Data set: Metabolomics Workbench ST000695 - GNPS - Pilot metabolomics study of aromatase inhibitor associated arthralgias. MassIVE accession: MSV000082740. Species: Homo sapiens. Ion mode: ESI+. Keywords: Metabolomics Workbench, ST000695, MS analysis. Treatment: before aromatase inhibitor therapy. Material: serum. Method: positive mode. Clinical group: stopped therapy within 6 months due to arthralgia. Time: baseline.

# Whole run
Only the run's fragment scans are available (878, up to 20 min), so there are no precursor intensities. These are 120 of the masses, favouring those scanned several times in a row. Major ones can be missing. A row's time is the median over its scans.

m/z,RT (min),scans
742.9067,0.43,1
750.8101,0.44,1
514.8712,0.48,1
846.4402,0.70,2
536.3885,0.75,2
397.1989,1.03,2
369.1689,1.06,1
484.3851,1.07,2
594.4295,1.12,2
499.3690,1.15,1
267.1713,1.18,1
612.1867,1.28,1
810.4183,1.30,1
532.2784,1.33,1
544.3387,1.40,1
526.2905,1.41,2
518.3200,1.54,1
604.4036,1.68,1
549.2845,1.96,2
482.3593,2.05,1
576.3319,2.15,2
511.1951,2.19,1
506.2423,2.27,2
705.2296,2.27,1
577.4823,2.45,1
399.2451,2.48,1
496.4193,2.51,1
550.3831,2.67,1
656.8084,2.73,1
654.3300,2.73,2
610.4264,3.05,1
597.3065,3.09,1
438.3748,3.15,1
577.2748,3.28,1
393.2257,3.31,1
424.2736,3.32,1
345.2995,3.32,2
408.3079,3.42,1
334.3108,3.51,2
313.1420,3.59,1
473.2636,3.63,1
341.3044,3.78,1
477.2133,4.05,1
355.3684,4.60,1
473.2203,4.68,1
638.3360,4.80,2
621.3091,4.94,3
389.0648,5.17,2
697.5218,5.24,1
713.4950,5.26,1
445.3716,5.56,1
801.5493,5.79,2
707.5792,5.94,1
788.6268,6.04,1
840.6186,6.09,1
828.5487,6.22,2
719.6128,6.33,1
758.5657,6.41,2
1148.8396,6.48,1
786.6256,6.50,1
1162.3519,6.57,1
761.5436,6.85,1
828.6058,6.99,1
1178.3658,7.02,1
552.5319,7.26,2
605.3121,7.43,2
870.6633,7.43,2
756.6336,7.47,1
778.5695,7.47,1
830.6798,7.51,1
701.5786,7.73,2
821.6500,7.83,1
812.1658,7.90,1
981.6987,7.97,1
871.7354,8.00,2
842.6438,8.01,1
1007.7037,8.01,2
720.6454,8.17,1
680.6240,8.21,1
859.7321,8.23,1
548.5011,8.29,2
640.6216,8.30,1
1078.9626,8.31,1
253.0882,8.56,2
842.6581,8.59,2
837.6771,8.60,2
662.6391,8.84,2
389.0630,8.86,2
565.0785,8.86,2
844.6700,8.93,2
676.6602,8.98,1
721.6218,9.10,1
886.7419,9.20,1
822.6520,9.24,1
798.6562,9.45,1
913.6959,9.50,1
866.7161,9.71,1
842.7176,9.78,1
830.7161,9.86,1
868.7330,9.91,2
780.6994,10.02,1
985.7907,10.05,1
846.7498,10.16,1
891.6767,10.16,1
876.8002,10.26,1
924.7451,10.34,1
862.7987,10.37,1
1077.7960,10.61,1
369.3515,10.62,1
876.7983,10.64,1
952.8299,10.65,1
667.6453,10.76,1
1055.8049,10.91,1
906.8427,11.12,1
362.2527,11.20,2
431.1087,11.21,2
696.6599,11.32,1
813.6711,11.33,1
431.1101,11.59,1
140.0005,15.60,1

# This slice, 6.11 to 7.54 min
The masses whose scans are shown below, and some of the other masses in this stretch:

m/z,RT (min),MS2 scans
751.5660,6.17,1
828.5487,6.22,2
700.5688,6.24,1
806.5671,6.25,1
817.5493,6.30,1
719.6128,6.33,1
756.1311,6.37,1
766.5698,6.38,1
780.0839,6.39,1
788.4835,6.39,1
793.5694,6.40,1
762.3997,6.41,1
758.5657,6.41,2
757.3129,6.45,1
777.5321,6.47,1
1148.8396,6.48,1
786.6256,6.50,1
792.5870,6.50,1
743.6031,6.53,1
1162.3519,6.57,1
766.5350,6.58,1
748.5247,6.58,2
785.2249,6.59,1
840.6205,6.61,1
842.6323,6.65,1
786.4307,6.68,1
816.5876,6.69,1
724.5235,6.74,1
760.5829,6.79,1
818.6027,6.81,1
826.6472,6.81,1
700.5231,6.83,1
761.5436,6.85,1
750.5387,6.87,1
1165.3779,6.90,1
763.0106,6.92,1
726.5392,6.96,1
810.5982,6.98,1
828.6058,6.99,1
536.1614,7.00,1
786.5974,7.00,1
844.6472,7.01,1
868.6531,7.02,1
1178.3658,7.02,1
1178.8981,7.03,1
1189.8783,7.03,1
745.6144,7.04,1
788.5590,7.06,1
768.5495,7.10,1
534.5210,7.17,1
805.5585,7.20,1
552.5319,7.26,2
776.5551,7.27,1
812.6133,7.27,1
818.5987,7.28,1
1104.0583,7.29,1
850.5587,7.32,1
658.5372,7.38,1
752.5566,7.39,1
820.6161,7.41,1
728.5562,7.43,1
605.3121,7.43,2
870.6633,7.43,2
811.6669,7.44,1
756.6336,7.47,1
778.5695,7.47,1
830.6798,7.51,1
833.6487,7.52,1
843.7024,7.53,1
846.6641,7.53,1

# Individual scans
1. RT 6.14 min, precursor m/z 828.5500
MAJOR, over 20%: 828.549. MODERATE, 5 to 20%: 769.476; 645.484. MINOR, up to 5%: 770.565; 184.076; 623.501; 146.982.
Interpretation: Ion C46H80NNaO8P+, likely [M+Na]+ of C46H80NO8P; structure open. Likely class: Glycerophospholipids.
Assigned peaks:
146.982: C2H5NaO4P+
184.076: C12H10NO+
769.476: C43H71NaO8P+ (C3H9N lost)
828.549: precursor

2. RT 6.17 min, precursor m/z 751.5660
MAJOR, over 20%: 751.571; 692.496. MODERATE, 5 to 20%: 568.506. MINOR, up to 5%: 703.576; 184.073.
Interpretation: Lipid SM 36:2;O2 (C41H81N2O6P, [M+Na]+); chains and positions are not fixed.
Assigned peaks:
692.496: C38H72NNaO6P+ (C3H9N lost)
751.571: precursor

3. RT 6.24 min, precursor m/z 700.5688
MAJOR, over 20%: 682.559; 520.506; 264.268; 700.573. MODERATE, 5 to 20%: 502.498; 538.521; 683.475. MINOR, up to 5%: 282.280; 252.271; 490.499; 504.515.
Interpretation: hexosylceramide; HexCer 18:1;O2/16:0; C40H77NO8; [M+H]+.
Assigned peaks:
264.268: C18H34N+
502.498: C34H64NO+ (C6H14O7 lost)
538.521: C34H68NO3+ (C6H10O5 lost)
682.559: C40H76NO7+ (H2O lost)
700.573: precursor

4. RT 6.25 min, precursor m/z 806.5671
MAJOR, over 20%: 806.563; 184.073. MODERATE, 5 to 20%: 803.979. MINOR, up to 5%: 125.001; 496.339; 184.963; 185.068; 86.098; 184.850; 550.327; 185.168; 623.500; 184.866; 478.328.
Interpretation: Comes out with scan 1, and together they fit one molecule, C46H80NO8P, as [M+Na]+ there and [M+H]+ here. PC 38:6, C46H80NO8P, [M+H]+; phosphatidylcholine by its class-specific fragments. Only the total of carbons and double bonds is known.
Assigned peaks:
125.001: C2H6O4P+
184.073: C5H15NO4P+
496.339: C24H51NO7P+
806.563: precursor

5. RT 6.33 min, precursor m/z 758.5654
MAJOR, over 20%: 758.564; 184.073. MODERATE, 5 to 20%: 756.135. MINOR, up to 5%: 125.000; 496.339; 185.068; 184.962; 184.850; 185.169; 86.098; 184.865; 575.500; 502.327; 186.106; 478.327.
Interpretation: Lipid: PC 34:2 (C42H80NO8P, [M+H]+). Only the total of carbons and double bonds is known.
Assigned peaks:
125.000: C2H6O4P+
184.073: C5H15NO4P+
496.339: C24H51NO7P+
758.564: precursor

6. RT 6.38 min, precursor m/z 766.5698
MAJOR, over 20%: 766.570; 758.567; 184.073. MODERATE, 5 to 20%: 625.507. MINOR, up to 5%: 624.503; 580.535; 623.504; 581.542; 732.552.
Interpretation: Level 3: PC O-36:5 | C44H80NO7P | [M+H]+.
Assigned peaks:
184.073: C5H15NO4P+
580.535: C36H70NO4+ (C8H11O3P lost)
766.570: precursor

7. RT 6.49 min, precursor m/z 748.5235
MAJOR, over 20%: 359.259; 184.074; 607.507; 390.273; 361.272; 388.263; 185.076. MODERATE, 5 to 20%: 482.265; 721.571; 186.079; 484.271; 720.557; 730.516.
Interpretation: Ion formula C43H75NO7P+; adduct and structure open.
Assigned peaks:
184.074: C5H15NO4P+
359.259: C23H35O3+
361.272: C23H37O3+
482.265: C25H41NO6P+
730.516: C43H73NO6P+ (H2O lost)

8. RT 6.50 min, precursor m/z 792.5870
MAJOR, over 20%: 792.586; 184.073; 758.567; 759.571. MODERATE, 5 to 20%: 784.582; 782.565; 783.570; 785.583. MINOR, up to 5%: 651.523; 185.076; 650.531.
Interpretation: [M+H]+ of PC O-38:6, C46H82NO7P (rule-based lipid annotation).
Assigned peaks:
184.073: C5H15NO4P+
758.567: C46H79O6P+•
792.586: precursor

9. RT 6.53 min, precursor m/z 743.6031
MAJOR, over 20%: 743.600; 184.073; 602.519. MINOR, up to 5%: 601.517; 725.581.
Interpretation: [M+H]+ of SM 37:2;O2, C42H83N2O6P (rule-based lipid annotation).
Assigned peaks:
184.073: C5H15NO4P+
743.600: precursor

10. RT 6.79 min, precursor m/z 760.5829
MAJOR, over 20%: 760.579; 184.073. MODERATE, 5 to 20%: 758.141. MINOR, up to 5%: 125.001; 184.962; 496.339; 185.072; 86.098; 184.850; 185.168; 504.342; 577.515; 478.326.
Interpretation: Fragments are those of a phosphatidylcholine. Mass fits PC 34:1, C42H82NO8P, as [M+H]+.
Assigned peaks:
125.001: C2H6O4P+
184.073: C5H15NO4P+
496.339: C24H51NO7P+
760.579: precursor

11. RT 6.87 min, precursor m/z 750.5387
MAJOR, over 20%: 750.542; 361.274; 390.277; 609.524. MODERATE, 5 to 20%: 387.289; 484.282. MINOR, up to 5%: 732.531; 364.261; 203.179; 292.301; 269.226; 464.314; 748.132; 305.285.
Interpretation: Ion C43H77NO7P+, likely [M+H]+ of C43H76NO7P; structure open.
Assigned peaks:
361.274: C23H37O3+
364.261: C18H39NO4P+
387.289: C25H39O3+
484.282: C25H43NO6P+
732.531: C43H75NO6P+ (H2O lost)
750.542: precursor

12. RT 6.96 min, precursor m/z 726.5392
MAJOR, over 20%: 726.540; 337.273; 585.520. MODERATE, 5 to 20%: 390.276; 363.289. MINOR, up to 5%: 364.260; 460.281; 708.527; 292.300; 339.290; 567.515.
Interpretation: Lipid PE O-36:4 (C41H76NO7P, [M+H]+); chains and positions are not fixed.
Assigned peaks:
337.273: C21H37O3+
363.289: C23H39O3+
364.260: C18H39NO4P+
390.276: C20H41NO4P+
460.281: C23H43NO6P+
726.540: precursor

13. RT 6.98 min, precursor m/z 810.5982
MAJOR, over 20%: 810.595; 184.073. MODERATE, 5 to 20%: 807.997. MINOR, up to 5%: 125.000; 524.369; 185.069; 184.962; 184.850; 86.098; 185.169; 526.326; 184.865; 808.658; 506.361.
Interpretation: Fragments are those of a phosphatidylcholine. Mass fits PC 38:4, C46H84NO8P, as [M+H]+.
Assigned peaks:
125.000: C2H6O4P+
184.073: C5H15NO4P+
524.369: C26H55NO7P+
810.595: precursor

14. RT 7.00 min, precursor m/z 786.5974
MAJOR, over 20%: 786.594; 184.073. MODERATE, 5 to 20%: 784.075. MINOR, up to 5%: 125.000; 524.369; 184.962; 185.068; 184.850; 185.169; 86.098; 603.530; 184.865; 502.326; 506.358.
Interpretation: phosphatidylcholine; PC 36:2; C44H84NO8P; [M+H]+.
Assigned peaks:
125.000: C2H6O4P+
184.073: C5H15NO4P+
524.369: C26H55NO7P+
786.594: precursor

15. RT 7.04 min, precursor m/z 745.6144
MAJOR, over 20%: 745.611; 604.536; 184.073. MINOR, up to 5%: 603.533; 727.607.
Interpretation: Fragments are those of a sphingomyelin. Mass fits SM 37:1;O2, C42H85N2O6P, as [M+H]+.
Assigned peaks:
184.073: C5H15NO4P+

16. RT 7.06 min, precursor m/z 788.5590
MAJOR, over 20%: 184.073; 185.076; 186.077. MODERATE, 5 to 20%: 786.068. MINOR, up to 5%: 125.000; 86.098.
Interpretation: ether phosphatidylcholine; PC O-38:8; C46H78NO7P; [M+H]+. Only the total of carbons and double bonds is known.
Assigned peaks:
125.000: C2H6O4P+
184.073: C5H15NO4P+

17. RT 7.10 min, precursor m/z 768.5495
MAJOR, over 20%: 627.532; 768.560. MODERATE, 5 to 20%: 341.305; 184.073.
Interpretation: Ion formula C43H79NO8P+; adduct and structure open. Likely class: Glycerophospholipids.
Assigned peaks:
184.073: C5H15NO4P+
341.305: C21H41O3+
627.532: C41H71O4+ (C2H8NO4P lost)
768.560: precursor

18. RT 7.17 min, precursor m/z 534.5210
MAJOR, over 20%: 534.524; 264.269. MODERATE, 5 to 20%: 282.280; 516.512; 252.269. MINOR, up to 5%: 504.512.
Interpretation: Ion formula C35H68NO2+; adduct and structure open.
Assigned peaks:
252.269: C17H34N+
264.269: C18H34N+
282.280: C18H36NO+
516.512: C35H66NO+ (H2O lost)
534.524: precursor

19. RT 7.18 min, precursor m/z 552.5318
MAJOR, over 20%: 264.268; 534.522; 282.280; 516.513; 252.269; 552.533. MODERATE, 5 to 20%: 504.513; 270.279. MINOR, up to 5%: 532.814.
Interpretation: ceramide; Cer 18:1;O2/17:0; C35H69NO3; [M+H]+.
Assigned peaks:
252.269: C17H34N+
264.268: C18H34N+
270.279: C17H36NO+
282.280: C18H36NO+
504.513: C34H66NO+ (CH4O2 lost)
516.513: C35H66NO+ (2 H2O lost)
552.533: precursor

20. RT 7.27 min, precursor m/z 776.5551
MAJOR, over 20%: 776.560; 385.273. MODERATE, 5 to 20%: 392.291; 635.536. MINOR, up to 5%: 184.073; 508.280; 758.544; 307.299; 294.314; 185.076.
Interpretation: Ion formula C45H79NO7P+; adduct and structure open.
Assigned peaks:
184.073: C5H15NO4P+
392.291: C20H43NO4P+
776.560: precursor

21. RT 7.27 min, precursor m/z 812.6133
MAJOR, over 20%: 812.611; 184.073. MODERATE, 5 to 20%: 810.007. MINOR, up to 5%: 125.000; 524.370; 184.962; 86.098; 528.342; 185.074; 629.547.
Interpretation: Fragments are those of a phosphatidylcholine. Mass fits PC 38:3, C46H86NO8P, as [M+H]+.
Assigned peaks:
125.000: C2H6O4P+
184.073: C5H15NO4P+
524.370: C26H55NO7P+
812.611: precursor

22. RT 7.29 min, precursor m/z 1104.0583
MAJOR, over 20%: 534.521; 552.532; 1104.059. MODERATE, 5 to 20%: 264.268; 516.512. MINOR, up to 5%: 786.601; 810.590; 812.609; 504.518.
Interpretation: Comes out with scan 19, and the two masses fit one molecule, C35H69NO3, as [M+H]+ there and [2M+H]+ here. The ion is then C70H139N2O6+.

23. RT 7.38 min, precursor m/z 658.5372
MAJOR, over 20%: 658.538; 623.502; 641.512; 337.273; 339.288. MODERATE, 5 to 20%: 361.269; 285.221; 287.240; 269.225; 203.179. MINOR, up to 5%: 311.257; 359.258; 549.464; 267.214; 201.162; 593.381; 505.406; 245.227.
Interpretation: Level 3: DG 38:6 | C41H68O5 | [M+NH4]+.
Assigned peaks:
203.179: C15H23+
285.221: C20H29O+
287.240: C20H31O+
311.257: C19H35O3+
337.273: C21H37O3+
339.288: C21H39O3+
359.258: C23H35O3+
549.464: C38H61O2+
623.502: C41H67O4+ (H2O + NH3 lost)
641.512: C41H69O5+ (NH3 lost)
658.538: precursor

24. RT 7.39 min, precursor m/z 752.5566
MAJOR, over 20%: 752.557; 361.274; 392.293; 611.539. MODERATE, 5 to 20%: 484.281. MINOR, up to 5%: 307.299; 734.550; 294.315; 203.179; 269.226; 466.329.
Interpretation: Lipid PE O-38:5 (C43H78NO7P, [M+H]+); chains and positions are not fixed.
Assigned peaks:
294.315: C20H40N+
307.299: C21H39O+
361.274: C23H37O3+
392.293: C20H43NO4P+
484.281: C25H43NO6P+
611.539: C41H71O3+ (C2H8NO4P lost)
734.550: C43H77NO6P+ (H2O lost)
752.557: precursor

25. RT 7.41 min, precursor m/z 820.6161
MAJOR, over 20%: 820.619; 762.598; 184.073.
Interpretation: Ion C48H87NO7P+, likely [M+H]+ of C48H86NO7P; structure open.
Assigned peaks:
184.073: C5H15NO4P+
762.598: C46H83O6P+•
820.619: precursor

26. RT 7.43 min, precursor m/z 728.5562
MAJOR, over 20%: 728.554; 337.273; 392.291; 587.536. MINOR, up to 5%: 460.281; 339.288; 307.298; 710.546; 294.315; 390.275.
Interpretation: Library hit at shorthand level: PE O-36:3 | C41H78NO7P | [M+H]+.
Assigned peaks:
294.315: C20H40N+
337.273: C21H37O3+
339.288: C21H39O3+
392.291: C20H43NO4P+
710.546: C41H77NO6P+ (H2O lost)
728.554: precursor

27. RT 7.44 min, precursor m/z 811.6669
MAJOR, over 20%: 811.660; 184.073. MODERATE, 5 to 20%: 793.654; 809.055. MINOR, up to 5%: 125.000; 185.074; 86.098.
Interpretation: SM 42:3;O2, C47H91N2O6P, [M+H]+; sphingomyelin by its class-specific fragments.
Assigned peaks:
125.000: C2H6O4P+
184.073: C5H15NO4P+

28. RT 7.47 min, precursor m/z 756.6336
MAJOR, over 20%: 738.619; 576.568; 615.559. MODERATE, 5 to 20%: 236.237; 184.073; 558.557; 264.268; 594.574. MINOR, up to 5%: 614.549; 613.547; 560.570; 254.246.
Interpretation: Ion formula C44H86NO8+; adduct and structure open.
Assigned peaks:
236.237: C16H30N+
264.268: C18H34N+
576.568: C42H72+•
615.559: C37H75O6+ (C7H11NO2 lost)

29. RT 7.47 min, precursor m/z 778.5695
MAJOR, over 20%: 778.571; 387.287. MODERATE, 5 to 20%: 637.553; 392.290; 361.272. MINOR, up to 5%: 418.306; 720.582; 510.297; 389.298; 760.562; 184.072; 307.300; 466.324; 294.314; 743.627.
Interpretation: Ion formula C45H81NO7P+; adduct and structure open.

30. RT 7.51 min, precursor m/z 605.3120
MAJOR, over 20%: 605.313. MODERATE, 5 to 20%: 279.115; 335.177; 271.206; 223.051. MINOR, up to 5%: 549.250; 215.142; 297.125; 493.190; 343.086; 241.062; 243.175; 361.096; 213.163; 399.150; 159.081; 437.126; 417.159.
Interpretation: Bis (2,4-di-tert-butylphenyl) pentaerythritol diphosphite, C33H50O6P2, [M+H]+, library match (level 2). SMILES CC(C)(C)c1ccc(OP2OCC3(CO2)COP(Oc2ccc(C(C)(C)C)cc2C(C)(C)C)OC3)c(C(C)(C)C)c1.
Assigned peaks:
159.081: C11H11O+
213.163: C16H21+
215.142: C15H19O+
243.175: C17H23O+
271.206: C19H27O+
605.313: precursor

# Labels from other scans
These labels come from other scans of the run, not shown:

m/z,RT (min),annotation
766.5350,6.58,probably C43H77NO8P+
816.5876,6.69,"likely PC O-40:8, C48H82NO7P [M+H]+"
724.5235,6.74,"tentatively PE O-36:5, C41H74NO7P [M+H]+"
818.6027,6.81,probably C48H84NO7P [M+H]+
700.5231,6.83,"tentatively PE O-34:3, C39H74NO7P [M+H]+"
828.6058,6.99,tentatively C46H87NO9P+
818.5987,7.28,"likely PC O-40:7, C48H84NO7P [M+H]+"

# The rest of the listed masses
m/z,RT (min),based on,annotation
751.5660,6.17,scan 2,"SM 36:2;O2, C41H81N2O6P [M+Na]+"
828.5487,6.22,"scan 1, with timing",probably [M+Na]+ of the molecule that gives 806.5671 (PC 38:6)
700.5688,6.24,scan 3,"HexCer 18:1;O2/16:0, C40H77NO8 [M+H]+"
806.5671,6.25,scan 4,"PC 38:6, C46H80NO8P [M+H]+"
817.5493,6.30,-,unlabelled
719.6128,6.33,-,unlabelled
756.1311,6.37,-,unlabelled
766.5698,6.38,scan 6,"PC O-36:5, C44H80NO7P [M+H]+"
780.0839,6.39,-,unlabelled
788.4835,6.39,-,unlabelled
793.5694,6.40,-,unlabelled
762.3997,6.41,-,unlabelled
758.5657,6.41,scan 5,"PC 34:2, C42H80NO8P [M+H]+"
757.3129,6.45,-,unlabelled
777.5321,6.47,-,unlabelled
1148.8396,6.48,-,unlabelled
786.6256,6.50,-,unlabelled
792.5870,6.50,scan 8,"PC O-38:6, C46H82NO7P [M+H]+"
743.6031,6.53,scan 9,"SM 37:2;O2, C42H83N2O6P [M+H]+"
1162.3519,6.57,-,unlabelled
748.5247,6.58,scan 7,C43H75NO7P+
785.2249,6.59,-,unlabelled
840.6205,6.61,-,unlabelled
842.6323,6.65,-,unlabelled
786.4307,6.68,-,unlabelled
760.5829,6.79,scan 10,"PC 34:1, C42H82NO8P [M+H]+"
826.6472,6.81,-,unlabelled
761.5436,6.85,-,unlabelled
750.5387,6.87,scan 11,probably C43H76NO7P [M+H]+
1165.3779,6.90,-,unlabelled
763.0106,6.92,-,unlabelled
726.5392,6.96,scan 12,"PE O-36:4, C41H76NO7P [M+H]+"
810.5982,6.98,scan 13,"PC 38:4, C46H84NO8P [M+H]+"
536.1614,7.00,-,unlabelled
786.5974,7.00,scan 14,"PC 36:2, C44H84NO8P [M+H]+"
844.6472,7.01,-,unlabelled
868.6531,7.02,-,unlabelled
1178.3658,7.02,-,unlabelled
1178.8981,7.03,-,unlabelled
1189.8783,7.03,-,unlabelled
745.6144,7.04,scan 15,"SM 37:1;O2, C42H85N2O6P [M+H]+"
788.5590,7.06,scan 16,"PC O-38:8, C46H78NO7P [M+H]+"
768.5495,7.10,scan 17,C43H79NO8P+
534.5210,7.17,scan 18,C35H68NO2+
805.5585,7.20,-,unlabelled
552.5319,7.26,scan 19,"Cer 18:1;O2/17:0, C35H69NO3 [M+H]+"
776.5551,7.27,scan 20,C45H79NO7P+
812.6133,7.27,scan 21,"PC 38:3, C46H86NO8P [M+H]+"
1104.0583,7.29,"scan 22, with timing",probably [2M+H]+ of the molecule that gives 552.5319 (Cer 18:1;O2/17:0)
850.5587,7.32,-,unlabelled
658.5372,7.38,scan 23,"DG 38:6, C41H68O5 [M+NH4]+"
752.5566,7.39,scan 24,"PE O-38:5, C43H78NO7P [M+H]+"
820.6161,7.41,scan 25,probably C48H86NO7P [M+H]+
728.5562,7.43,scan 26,"putatively PE O-36:3, C41H78NO7P [M+H]+"
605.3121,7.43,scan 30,"putatively Bis (2,4-di-tert-butylphenyl) pentaerythritol diphosphite, C33H50O6P2 [M+H]+, usually a lab contaminant"
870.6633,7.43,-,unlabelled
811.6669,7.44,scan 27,"SM 42:3;O2, C47H91N2O6P [M+H]+"
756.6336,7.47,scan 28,C44H86NO8+
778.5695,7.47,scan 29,probably C45H81NO7P+
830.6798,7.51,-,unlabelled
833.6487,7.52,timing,probably [M+Na]+ of the molecule that gives 811.6669 (SM 42:3;O2)
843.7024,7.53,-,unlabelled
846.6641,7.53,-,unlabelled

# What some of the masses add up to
- At 6.25 min, 2 masses probably come from one molecule, PC 38:6 (C46H80NO8P): 806.5671 [M+H]+ and 828.5487 [M+Na]+.
- At 7.26 min, 2 masses probably come from one molecule, Cer 18:1;O2/17:0 (C35H69NO3): 552.5319 [M+H]+ and 1104.0583 [2M+H]+.
- At 7.44 min, 2 masses probably come from one molecule, SM 42:3;O2 (C47H91N2O6P): 811.6669 [M+H]+ and 833.6487 [M+Na]+.